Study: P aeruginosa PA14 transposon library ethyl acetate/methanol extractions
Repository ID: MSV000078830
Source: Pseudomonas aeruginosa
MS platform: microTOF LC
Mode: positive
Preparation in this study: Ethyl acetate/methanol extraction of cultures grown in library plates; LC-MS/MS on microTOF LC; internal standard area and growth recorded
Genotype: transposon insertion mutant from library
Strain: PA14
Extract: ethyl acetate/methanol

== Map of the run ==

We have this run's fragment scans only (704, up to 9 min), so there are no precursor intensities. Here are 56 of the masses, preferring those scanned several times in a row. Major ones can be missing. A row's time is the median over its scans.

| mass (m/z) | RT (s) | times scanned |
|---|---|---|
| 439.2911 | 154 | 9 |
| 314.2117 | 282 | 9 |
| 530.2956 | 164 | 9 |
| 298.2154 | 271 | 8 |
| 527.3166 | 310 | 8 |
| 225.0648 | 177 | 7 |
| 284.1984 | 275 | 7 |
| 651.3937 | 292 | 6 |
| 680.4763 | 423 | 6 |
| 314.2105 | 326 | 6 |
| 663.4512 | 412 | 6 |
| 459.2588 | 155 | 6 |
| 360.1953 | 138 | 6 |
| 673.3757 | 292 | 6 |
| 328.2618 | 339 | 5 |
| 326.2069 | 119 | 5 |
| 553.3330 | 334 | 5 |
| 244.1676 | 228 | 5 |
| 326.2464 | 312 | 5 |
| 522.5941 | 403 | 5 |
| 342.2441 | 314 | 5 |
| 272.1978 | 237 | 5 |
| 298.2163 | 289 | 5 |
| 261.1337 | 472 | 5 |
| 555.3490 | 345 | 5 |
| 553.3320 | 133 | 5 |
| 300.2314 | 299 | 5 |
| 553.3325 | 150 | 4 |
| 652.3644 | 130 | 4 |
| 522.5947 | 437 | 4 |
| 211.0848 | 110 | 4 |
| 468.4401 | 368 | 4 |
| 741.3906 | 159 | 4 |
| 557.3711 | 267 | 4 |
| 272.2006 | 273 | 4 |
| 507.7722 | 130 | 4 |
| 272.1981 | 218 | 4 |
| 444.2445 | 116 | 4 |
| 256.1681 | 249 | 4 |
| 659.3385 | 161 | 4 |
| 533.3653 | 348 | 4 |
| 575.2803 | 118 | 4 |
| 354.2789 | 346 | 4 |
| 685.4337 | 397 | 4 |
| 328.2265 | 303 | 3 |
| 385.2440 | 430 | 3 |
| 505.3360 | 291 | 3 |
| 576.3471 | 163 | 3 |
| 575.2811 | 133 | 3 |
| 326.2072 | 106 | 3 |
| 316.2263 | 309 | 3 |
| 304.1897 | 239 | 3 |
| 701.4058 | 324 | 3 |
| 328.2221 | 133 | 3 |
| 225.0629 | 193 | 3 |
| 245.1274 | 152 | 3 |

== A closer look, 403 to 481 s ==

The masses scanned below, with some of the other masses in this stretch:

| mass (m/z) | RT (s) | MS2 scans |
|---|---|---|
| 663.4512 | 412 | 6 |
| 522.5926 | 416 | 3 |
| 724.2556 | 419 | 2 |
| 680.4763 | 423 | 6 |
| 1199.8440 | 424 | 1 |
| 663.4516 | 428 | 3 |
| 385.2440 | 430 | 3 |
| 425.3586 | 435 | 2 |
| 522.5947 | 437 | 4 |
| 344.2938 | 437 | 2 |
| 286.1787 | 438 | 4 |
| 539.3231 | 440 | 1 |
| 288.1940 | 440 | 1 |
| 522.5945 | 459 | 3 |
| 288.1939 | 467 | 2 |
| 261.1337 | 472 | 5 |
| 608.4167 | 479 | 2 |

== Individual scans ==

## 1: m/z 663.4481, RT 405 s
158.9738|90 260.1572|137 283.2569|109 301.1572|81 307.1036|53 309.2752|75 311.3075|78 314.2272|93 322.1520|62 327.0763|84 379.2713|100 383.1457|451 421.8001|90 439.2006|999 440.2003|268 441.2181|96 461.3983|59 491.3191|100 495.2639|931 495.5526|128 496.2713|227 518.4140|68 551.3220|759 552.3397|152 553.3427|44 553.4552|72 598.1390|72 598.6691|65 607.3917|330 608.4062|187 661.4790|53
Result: [M+H]+ of C42H63O4P, probably Tris(2,4-di-tert-butylphenyl)phosphate, CC(C)(C)c1ccc(OP(=O)(Oc2ccc(C(C)(C)C)cc2C(C)(C)C)Oc2ccc(C(C)(C)C)cc2C(C)(C)C)c(C(C)(C)C)c1. Confidence 0.78. Class: Organic phosphoric acids and derivatives.
Fragment ions: 607.3917 C38H56O4P+; 551.3220 C34H48O4P+; 495.2639 C30H40O4P+; 441.2181 C26H34O4P+; 439.2006 C26H32O4P+; 327.0763 C18H16O4P+
Structure candidates for C42H63O4P [M+H]+, most likely first: Tris(2,4-di-tert-butylphenyl)phosphate, CC(C)(C)c1ccc(OP(=O)(Oc2ccc(C(C)(C)C)cc2C(C)(C)C)Oc2ccc(C(C)(C)C)cc2C(C)(C)C)c(C(C)(C)C)c1: 0.78; not listed: 0.22

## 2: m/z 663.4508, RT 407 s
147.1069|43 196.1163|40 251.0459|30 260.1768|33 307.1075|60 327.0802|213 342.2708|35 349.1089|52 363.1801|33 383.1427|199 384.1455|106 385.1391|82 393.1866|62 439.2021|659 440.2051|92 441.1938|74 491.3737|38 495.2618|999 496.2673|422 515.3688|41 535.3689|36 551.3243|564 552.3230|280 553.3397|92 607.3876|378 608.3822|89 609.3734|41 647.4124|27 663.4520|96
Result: [M+H]+ of C42H63O4P, probably Tris(2,4-di-tert-butylphenyl)phosphate, CC(C)(C)c1ccc(OP(=O)(Oc2ccc(C(C)(C)C)cc2C(C)(C)C)Oc2ccc(C(C)(C)C)cc2C(C)(C)C)c(C(C)(C)C)c1. Confidence 0.82. Class: Organic phosphoric acids and derivatives.
Fragment ions: 663.4520 C42H64O4P+ (precursor); 607.3876 C38H56O4P+; 553.3397 C34H50O4P+; 551.3243 C34H48O4P+; 495.2618 C30H40O4P+; 439.2021 C26H32O4P+; 383.1427 C22H24O4P+; 307.1075 C16H20O4P+
Structure candidates for C42H63O4P [M+H]+, most likely first: Tris(2,4-di-tert-butylphenyl)phosphate, CC(C)(C)c1ccc(OP(=O)(Oc2ccc(C(C)(C)C)cc2C(C)(C)C)Oc2ccc(C(C)(C)C)cc2C(C)(C)C)c(C(C)(C)C)c1: 0.82; not listed: 0.18

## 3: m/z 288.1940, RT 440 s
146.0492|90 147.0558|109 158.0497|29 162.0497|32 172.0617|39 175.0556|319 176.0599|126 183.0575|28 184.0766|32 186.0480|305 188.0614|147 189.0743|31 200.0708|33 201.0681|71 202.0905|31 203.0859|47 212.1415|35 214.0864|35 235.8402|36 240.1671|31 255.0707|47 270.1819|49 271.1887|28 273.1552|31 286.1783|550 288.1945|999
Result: Tentative composition C18H26NO2+. This scan alone may not settle the call.

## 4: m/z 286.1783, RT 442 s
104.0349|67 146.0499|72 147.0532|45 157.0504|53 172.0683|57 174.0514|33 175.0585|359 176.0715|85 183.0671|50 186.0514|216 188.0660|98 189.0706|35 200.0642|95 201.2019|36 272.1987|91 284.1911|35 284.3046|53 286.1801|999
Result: Tentative composition C18H24NO2+. This scan alone may not settle the call.

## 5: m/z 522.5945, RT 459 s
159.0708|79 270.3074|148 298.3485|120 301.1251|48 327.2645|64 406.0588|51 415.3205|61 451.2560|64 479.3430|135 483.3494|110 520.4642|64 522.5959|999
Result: Tentative composition C36H76N+. This scan alone may not settle the call.

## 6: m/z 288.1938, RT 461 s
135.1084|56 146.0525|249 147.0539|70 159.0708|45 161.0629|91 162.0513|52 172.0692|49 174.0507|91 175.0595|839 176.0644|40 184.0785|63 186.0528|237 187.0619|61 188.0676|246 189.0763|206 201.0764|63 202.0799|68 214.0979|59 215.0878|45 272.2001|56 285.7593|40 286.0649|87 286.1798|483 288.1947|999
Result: Tentative composition C18H26NO2+. This scan alone may not settle the call.

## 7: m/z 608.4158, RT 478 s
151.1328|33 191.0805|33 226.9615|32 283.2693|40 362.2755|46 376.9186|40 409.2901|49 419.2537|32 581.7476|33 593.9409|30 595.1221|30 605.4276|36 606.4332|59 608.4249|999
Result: Tentative composition C36H60NNaO3P+. This ion alone may not settle the call.

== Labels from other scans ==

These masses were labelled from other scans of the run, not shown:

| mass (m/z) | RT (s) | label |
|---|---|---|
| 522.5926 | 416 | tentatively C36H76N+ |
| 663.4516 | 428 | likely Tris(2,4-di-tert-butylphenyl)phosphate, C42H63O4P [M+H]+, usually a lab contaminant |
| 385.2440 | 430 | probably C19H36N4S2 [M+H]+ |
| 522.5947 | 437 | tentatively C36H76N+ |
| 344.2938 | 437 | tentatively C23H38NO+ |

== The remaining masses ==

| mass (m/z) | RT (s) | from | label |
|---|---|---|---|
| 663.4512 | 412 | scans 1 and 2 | likely Tris(2,4-di-tert-butylphenyl)phosphate, C42H63O4P [M+H]+, usually a lab contaminant |
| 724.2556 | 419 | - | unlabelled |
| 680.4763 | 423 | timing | probably [M+NH4]+ of the molecule that gives 663.4516 (likely Tris(2,4-di-tert-butylphenyl)phosphate), usually a lab contaminant |
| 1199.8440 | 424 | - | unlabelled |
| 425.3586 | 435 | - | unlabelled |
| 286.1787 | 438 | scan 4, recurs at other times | tentatively C18H24NO2+ (perhaps background, or a peak's tail) |
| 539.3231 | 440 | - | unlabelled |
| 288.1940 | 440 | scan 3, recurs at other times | tentatively C18H26NO2+ (perhaps background, or a peak's tail) |
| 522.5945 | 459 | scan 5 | tentatively C36H76N+ |
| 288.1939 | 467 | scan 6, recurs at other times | tentatively C18H26NO2+ (perhaps background, or a peak's tail) |
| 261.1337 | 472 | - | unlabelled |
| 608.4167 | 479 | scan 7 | tentatively C36H60NNaO3P+ |

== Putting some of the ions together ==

- At 428 s, 2 masses probably come from one molecule, likely Tris(2,4-di-tert-butylphenyl)phosphate (C42H63O4P), usually a lab contaminant: 663.4516 [M+H]+ and 680.4763 [M+NH4]+.